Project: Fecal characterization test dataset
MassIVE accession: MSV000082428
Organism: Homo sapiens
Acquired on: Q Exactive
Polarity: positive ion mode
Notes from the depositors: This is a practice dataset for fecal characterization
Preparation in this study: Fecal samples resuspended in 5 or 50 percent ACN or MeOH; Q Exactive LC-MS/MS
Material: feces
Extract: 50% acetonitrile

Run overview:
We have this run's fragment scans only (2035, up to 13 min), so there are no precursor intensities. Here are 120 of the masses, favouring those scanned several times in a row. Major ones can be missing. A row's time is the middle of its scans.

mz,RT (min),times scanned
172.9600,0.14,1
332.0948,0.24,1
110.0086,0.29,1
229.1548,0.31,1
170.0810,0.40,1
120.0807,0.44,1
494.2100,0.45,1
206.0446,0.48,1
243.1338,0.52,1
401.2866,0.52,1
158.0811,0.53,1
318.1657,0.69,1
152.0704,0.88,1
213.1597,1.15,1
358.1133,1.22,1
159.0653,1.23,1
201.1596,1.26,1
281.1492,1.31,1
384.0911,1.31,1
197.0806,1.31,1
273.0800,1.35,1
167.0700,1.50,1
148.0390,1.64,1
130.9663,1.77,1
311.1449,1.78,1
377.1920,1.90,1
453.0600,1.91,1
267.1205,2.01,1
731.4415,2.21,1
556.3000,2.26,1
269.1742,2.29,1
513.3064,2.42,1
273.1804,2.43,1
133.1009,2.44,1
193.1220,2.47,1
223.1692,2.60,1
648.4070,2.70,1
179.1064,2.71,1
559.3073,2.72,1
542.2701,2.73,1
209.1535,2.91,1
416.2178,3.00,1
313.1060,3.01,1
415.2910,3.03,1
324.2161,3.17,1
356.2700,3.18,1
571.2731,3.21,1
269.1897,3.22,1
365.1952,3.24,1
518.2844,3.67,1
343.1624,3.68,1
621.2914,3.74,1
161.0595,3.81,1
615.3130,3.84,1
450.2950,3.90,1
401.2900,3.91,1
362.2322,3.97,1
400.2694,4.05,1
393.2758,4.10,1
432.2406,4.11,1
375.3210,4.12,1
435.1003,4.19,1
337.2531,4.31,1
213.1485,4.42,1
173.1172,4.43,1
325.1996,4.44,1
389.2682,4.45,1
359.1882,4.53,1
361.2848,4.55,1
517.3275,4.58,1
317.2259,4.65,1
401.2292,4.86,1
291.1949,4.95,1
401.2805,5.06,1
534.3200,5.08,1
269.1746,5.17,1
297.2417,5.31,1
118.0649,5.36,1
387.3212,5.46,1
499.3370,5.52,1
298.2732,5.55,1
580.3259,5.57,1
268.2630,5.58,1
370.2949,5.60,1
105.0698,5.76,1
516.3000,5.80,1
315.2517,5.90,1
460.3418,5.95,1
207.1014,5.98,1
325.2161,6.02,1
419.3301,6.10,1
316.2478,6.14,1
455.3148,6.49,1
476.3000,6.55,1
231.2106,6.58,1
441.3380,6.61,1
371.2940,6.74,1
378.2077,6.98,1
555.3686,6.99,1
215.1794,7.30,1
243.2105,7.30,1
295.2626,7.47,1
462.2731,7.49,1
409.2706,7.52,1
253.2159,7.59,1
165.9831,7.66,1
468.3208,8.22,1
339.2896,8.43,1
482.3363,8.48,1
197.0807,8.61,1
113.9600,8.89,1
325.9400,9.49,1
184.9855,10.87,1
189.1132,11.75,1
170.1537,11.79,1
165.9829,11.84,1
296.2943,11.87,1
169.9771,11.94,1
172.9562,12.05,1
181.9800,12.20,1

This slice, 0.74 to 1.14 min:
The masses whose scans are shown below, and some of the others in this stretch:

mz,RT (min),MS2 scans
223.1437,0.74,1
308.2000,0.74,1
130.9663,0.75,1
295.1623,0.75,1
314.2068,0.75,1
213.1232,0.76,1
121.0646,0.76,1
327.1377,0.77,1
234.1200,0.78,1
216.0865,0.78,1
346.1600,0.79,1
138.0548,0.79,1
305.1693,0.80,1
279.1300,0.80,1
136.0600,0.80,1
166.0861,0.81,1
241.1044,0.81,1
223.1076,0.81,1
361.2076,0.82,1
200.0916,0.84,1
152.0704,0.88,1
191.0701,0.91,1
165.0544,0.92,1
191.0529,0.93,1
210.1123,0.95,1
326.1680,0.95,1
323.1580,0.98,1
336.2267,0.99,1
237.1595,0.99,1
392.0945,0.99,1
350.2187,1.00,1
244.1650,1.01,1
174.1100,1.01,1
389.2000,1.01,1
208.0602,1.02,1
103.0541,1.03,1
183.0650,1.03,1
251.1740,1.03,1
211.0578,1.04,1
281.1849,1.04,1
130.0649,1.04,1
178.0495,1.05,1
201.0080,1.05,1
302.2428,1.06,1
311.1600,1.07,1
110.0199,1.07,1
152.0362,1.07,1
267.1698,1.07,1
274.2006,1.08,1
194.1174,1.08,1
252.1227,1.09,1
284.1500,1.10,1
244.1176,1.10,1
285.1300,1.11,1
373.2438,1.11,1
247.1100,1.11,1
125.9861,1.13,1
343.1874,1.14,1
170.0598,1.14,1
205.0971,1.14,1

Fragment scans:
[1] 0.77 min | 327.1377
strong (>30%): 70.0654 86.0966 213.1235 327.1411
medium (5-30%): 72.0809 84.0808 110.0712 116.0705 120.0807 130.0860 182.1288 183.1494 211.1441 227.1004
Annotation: By mass alone: 116.0705 C5H10NO2+, 86.0966 C5H12N+, 84.0808 C5H10N+, 72.0809 C4H10N+, 70.0654 C4H8N+. Often a marker: 86.0966 (leucine or isoleucine immonium), 70.0654 (proline immonium); isomers are possible. Formula: undetermined. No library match.

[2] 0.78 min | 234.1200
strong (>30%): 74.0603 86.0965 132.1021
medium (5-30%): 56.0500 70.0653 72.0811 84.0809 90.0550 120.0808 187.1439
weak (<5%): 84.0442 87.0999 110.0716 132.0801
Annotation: By mass alone: 132.1021 C6H14NO2+, 120.0808 C8H10N+, 90.0550 C3H8NO2+, 86.0965 C5H12N+, 74.0603 C3H8NO+. Often a marker: 120.0808 (phenylalanine immonium), 86.0965 (leucine or isoleucine immonium); isomers are possible. Formula: undetermined. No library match.

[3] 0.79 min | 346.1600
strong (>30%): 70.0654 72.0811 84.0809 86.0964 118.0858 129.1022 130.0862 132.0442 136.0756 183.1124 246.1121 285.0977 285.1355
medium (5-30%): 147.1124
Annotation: By mass alone: 136.0756 C8H10NO+, 86.0964 C5H12N+, 84.0809 C5H10N+, 72.0811 C4H10N+, 70.0654 C4H8N+. Often a marker: 136.0756 (tyrosine immonium), 86.0964 (leucine or isoleucine immonium), 84.0809 (lysine or pipecolate immonium); isomers are possible. Formula: undetermined. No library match.

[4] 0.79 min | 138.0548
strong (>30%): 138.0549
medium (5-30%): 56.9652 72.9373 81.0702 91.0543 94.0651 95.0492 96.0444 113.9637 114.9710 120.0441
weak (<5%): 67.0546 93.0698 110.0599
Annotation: Mass differences fit H2O to 120.0441, C2H2O to 96.0444, HNCO to 95.0492, CO2 to 94.0651. Assigned ions: 120.0441 C7H6NO+, 96.0444 C5H6NO+, 94.0651 C6H8N+. Composition C7H8NO2+; not identified further.

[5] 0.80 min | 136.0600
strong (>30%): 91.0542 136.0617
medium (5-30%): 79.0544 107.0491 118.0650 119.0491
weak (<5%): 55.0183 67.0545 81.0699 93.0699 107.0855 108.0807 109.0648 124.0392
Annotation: By mass alone: 67.0545 C5H7+. Formula: undetermined. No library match.

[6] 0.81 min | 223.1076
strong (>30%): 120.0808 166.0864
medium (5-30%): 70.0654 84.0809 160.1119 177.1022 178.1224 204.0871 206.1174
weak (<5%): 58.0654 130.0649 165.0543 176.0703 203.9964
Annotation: Losses: CH2O2 (formic acid (or H2O + CO)) to 177.1022. Marker ions: 120.0808 phenylalanine immonium. Formula C11H14N2O3, ion [M+H]+. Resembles Glycyl-L-phenylalanine (NCC(=O)NC(Cc1ccccc1)C(=O)O) but not peak for peak; possibly an isomer. Belongs to Organic acids and derivatives > Carboxylic acids and derivatives.

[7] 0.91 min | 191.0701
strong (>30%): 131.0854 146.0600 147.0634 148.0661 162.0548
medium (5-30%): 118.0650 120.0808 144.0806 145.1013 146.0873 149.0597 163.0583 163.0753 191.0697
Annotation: Mass differences fit CO to 163.0753, C2H2O to 149.0597. By mass alone: 131.0854 C10H11+, 118.0650 C8H8N+. Formula: undetermined. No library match.

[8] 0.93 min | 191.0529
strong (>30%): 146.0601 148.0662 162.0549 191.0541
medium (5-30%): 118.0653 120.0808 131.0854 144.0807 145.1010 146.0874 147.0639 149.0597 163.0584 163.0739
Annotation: Mass differences fit CO2 to 147.0639. By mass alone: 131.0854 C10H11+, 118.0653 C8H8N+. Formula: undetermined. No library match.

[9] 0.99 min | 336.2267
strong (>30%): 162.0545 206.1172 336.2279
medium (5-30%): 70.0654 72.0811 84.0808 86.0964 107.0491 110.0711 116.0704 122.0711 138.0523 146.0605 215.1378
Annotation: By mass alone: 122.0711 C6H8N3+, 116.0704 C5H10NO2+, 86.0964 C5H12N+, 84.0808 C5H10N+, 70.0654 C4H8N+. Often a marker: 84.0808 (lysine or pipecolate immonium), 70.0654 (proline immonium); isomers are possible. Tentative formulas, best first: C18H30N3O3+ 0.09. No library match.

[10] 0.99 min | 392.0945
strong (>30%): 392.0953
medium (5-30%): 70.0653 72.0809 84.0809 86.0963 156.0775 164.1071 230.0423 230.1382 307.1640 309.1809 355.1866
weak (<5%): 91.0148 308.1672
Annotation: Mass differences fit C6H10O5 to 230.0423. Best ion formula, uncertain: C16H19NNaO9+. Another ion of the same compound would help confirm this.

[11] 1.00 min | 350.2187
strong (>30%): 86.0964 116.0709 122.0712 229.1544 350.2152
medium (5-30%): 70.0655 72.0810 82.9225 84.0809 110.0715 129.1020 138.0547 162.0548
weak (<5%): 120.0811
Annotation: Tentative formulas, best first: C17H28N5O3+ 0.55. The first would be C17H27N5O3 as [M+H]+. If C17H28N5O3+: assigned ions: 122.0712 C6H8N3+, 116.0709 C5H10NO2+. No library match.

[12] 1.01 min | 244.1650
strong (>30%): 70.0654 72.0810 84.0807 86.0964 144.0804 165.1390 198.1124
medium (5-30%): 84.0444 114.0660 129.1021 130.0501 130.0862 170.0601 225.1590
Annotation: Fragment formulas: 84.0807 C5H10N+, 70.0654 C4H8N+. C11H22N3O3+; most likely C11H21N3O3 as [M+H]+. No structure assigned. Class: Carboxylic acids and derivatives.

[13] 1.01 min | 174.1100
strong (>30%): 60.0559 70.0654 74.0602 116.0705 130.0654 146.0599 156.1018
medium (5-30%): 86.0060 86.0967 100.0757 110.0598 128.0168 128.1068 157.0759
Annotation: By mass alone: 116.0705 C5H10NO2+, 100.0757 C5H10NO+. Formula: undetermined. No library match.

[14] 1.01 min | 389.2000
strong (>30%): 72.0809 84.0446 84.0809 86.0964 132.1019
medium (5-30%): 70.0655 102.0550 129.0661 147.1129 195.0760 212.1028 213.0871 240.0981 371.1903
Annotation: Mass differences fit H2O to 371.1903. By mass alone: 132.1019 C6H14NO2+, 86.0964 C5H12N+, 84.0809 C5H10N+, 84.0446 C4H6NO+, 72.0809 C4H10N+. Often a marker: 86.0964 (leucine or isoleucine immonium), 84.0809 (lysine or pipecolate immonium), 84.0446 (glutamate or glutamine fragment); isomers are possible. Tentative formulas, best first: C14H30N4NaO7+ 0.24. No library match.

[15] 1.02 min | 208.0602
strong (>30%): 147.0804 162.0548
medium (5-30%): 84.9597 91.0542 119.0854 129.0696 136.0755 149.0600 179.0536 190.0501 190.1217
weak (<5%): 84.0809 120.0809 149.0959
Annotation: Mass differences fit CH2O2 to 162.0548. C10H10NO4+; most likely C10H9NO4 as [M+H]+. No structure assigned.

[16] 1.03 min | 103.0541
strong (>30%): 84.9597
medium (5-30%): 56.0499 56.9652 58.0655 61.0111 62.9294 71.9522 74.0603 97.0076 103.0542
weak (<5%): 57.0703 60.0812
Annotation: Composition C8H7+; not identified further. Another ion of the same compound would help confirm this. Some main peaks are unassigned, so the spectrum may be mixed.

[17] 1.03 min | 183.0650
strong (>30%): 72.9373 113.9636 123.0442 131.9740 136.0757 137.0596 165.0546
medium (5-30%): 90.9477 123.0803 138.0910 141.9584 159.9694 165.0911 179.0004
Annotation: Mass differences fit H2O to 165.0546, CH2O2 to 137.0596, C2H4O2 to 123.0442. Assigned ions: 165.0546 C9H9O3+, 137.0596 C8H9O2+, 123.0442 C7H7O2+. C9H11O4+; most likely C9H10O4 as [M+H]+. No structure assigned.

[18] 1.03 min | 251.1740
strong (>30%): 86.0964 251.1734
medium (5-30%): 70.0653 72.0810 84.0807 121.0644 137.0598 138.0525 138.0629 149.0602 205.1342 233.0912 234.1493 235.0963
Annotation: By mass alone: 137.0598 C8H9O2+, 86.0964 C5H12N+, 84.0807 C5H10N+, 72.0810 C4H10N+, 70.0653 C4H8N+. Often a marker: 86.0964 (leucine or isoleucine immonium), 84.0807 (lysine or pipecolate immonium); isomers are possible. Formula: undetermined. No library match.

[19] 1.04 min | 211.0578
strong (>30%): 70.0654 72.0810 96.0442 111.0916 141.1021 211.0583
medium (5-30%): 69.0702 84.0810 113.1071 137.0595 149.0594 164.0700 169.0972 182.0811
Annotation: By mass alone: 69.0702 C5H9+. Formula: undetermined. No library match.

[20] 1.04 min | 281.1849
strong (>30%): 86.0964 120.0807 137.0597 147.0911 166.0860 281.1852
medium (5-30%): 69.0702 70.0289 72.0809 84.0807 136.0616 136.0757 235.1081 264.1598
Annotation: Fragment formulas: 166.0860 C9H12NO2+, 147.0911 C9H11N2+, 120.0807 C8H10N+, 86.0964 C5H12N+. C15H25N2O3+; most likely C15H24N2O3 as [M+H]+. No structure assigned.
Ranked candidates for C15H24N2O3 [M+H]+:
COc1cc(CCC(=O)NCCCCCN)ccc1O (in silico), p=0.19
something else, p=0.81

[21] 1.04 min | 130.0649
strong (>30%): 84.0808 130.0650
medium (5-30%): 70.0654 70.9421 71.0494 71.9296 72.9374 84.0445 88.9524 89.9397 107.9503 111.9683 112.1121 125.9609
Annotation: Best ion formula, uncertain: C9H8N+. This scan alone may not settle the call. Some main peaks are unassigned, so the spectrum may be mixed.

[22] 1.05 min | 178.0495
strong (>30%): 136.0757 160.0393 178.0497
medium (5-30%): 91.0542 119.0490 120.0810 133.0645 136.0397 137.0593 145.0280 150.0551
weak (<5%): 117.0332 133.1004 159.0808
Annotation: Peaks explained: 160.0393 C9H6NO2+, 150.0551 C8H8NO2+, 119.0490 C8H7O+, 91.0542 C7H7+. Composition C9H8NO3+; not identified further.

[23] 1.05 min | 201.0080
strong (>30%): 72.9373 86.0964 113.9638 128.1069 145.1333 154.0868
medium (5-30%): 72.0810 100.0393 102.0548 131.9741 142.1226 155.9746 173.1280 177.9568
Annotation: Reads as iron adduct ion (FeC6H11NO3+). This scan alone may not settle the call.

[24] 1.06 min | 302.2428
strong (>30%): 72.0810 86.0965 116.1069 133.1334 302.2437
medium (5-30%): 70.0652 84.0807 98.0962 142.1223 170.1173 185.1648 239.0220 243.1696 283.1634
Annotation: Mass differences fit C3H9N to 243.1696. Assigned product ions: 116.1069 C6H14NO+, 72.0810 C4H10N+. C15H32N3O3+; most likely C15H31N3O3 as [M+H]+. No structure assigned. Class: Carboxylic acids and derivatives.

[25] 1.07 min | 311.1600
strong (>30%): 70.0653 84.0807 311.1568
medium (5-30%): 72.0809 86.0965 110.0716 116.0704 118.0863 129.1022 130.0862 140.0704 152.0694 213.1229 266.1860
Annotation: By mass alone: 118.0863 C5H12NO2+, 86.0965 C5H12N+, 84.0807 C5H10N+, 72.0809 C4H10N+, 70.0653 C4H8N+. Often a marker: 86.0965 (leucine or isoleucine immonium), 84.0807 (lysine or pipecolate immonium), 70.0653 (proline immonium); isomers are possible. Tentative formulas, best first: C15H23N2O5+ 0.33. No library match.

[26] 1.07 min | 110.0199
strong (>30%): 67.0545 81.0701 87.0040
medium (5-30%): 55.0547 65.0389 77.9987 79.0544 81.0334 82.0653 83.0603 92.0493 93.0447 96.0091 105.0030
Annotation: Likely inorganic or metal-containing ion. This scan alone may not settle the call.

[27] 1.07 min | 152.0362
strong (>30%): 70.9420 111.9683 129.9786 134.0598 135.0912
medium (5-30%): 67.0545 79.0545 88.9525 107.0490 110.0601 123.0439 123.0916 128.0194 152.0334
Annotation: Formula: undetermined. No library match.

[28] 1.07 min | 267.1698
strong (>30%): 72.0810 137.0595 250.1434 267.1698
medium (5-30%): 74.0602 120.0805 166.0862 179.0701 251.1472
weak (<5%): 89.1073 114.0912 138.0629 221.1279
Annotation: Mass differences fit NH3 to 250.1434. Peaks explained: 250.1434 C14H20NO3+, 179.0701 C10H11O3+, 137.0595 C8H9O2+, 72.0810 C4H10N+. Likely COc1cc(CCC(=O)NCCCCN)ccc1O (C14H22N2O3, [M+H]+). Class: Phenols.
Ranked candidates for C14H22N2O3 [M+H]+:
COc1cc(CCC(=O)NCCCCN)ccc1O, p=0.76
something else, p=0.24

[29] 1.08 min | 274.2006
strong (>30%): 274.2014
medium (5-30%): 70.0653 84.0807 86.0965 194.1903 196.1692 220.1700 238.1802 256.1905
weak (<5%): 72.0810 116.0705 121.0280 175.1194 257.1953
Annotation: Fragment formulas: 256.1905 C14H26NO3+, 196.1692 C12H22NO+. C14H28NO4+; most likely C14H27NO4 as [M+H]+. No structure assigned.

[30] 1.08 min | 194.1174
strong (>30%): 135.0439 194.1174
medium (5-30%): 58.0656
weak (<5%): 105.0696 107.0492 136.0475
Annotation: Mass differences fit C3H9N to 135.0439. [M]+ of C11H16NO2; a weak lead is (4-carboxyphenyl)methyl-trimethylazanium, C[N+](C)(C)Cc1ccc(C(=O)O)cc1 or something close to it.
Ranked candidates for C11H16NO2 [M]+:
(4-carboxyphenyl)methyl-trimethylazanium, C[N+](C)(C)Cc1ccc(C(=O)O)cc1, p=0.35
(3-carboxyphenyl)methyl-trimethylazanium, C[N+](C)(C)Cc1cccc(C(=O)O)c1, p=0.06
something else, p=0.59

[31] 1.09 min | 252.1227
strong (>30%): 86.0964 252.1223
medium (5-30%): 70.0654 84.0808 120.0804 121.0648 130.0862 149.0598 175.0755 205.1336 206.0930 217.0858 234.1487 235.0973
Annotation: Assigned product ions: 235.0973 C13H15O4+, 175.0755 C11H11O2+, 86.0964 C5H12N+. Composition C13H18NO4+; not identified further.

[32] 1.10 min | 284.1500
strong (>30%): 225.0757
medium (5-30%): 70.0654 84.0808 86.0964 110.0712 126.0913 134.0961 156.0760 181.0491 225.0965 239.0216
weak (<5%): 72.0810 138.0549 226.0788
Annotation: Fragments: 225.0757 C11H13O5+, 181.0491 C9H9O4+, 126.0913 C7H12NO+. C14H22NO5+; most likely C14H22NO5 as [M]+. No structure assigned.
Ranked candidates for C14H22NO5 [M]+:
COc1cc(C(=O)OCC[N+](C)(C)C)cc(OC)c1O (in silico), p=0.21
something else, p=0.79

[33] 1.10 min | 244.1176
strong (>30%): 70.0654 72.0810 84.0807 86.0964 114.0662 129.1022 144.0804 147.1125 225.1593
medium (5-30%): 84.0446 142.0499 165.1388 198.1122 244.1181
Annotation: Mass differences fit CH2O2 to 198.1122. Best ion formula, uncertain: C11H18NO5+. Another ion of the same compound would help confirm this.

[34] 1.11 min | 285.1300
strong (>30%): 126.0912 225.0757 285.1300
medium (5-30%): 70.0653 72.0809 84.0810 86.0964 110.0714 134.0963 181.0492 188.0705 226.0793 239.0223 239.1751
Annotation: By mass alone: 110.0714 C5H8N3+, 84.0810 C5H10N+, 72.0809 C4H10N+, 70.0653 C4H8N+. Often a marker: 110.0714 (histidine immonium), 84.0810 (lysine or pipecolate immonium), 70.0653 (proline immonium); isomers are possible. Formula: undetermined. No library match.

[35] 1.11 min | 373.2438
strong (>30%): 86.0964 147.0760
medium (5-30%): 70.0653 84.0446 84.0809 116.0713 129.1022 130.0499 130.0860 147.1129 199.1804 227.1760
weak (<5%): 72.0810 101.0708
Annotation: Assigned product ions: 147.0760 C5H11N2O3+, 130.0499 C5H8NO3+, 86.0964 C5H12N+. [M+H]+ of C17H32N4O5; a weak lead is Ile-Ile-Gln, CCC(C)C(N)C(=O)NC(C(=O)NC(CCC(N)=O)C(=O)O)C(C)CC or something close to it.
Ranked candidates for C17H32N4O5 [M+H]+:
Ile-Ile-Gln, CCC(C)C(N)C(=O)NC(C(=O)NC(CCC(N)=O)C(=O)O)C(C)CC, p=0.17
Ile-Leu-Gln, CCC(C)C(N)C(=O)NC(CC(C)C)C(=O)NC(CCC(N)=O)C(=O)O, p=0.05
Leu-Ile-Gln, CCC(C)C(NC(=O)C(N)CC(C)C)C(=O)NC(CCC(N)=O)C(=O)O, p=0.04
Leu-Leu-Gln, CC(C)CC(N)C(=O)NC(CC(C)C)C(=O)NC(CCC(N)=O)C(=O)O, p=0.04
something else, p=0.70

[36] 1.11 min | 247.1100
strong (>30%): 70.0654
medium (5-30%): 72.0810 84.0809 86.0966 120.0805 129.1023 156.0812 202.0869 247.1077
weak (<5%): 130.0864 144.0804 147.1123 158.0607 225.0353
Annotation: C13H15N2O3+; most likely C13H14N2O3 as [M+H]+. No structure assigned.

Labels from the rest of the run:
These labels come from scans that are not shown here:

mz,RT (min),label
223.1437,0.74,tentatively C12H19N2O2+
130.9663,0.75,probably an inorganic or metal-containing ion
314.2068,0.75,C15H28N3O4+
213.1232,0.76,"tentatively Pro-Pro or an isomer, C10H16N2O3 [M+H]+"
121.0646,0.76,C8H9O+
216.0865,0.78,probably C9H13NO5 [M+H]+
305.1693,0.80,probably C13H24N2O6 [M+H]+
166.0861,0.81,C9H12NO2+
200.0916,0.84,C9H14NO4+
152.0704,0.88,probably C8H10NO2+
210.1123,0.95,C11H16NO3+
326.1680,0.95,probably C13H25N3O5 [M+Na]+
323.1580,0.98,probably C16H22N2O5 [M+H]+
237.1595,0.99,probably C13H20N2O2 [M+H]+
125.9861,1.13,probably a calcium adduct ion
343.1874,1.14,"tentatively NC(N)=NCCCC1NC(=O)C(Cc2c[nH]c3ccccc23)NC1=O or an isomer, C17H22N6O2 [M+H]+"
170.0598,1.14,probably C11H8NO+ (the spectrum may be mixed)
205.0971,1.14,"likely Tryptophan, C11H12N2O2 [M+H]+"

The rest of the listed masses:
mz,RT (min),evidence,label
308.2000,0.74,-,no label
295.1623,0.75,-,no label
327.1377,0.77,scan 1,no label
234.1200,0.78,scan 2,no label
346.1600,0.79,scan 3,no label
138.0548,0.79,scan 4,probably C7H8NO2+
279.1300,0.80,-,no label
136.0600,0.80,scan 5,no label
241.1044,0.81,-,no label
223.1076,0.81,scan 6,"tentatively Glycyl-L-phenylalanine or an isomer, C11H14N2O3 [M+H]+"
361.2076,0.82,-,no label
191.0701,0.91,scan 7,no label
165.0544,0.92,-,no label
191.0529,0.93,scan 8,no label
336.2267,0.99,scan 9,no label
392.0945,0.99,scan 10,tentatively C16H19NNaO9+
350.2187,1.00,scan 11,no label
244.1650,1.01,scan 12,probably C11H21N3O3 [M+H]+
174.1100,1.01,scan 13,no label
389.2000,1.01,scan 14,no label
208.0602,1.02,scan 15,probably C10H9NO4 [M+H]+
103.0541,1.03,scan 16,probably C8H7+ (the spectrum may be mixed)
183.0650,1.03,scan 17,probably C9H10O4 [M+H]+
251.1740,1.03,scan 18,no label
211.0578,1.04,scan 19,no label
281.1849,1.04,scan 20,probably C15H24N2O3 [M+H]+
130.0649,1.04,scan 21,tentatively C9H8N+ (the spectrum may be mixed)
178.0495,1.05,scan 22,C9H8NO3+
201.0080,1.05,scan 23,probably an iron adduct ion
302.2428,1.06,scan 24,probably C15H31N3O3 [M+H]+
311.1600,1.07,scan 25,no label
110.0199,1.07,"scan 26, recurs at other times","probably an inorganic or metal-containing ion (perhaps background, or a peak's tail)"
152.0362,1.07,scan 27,no label
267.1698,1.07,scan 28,"likely COc1cc(CCC(=O)NCCCCN)ccc1O, C14H22N2O3 [M+H]+"
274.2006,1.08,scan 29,probably C14H27NO4 [M+H]+
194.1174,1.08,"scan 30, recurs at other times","tentatively (4-carboxyphenyl)methyl-trimethylazanium or an isomer, C11H16NO2 [M]+, usually a lab contaminant (perhaps background, or a peak's tail)"
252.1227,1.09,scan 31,C13H18NO4+
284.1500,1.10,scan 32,probably C14H22NO5 [M]+
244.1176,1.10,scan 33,tentatively C11H18NO5+
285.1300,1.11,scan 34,no label
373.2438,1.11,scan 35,"tentatively Ile-Ile-Gln or an isomer, C17H32N4O5 [M+H]+"
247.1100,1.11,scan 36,probably C13H14N2O3 [M+H]+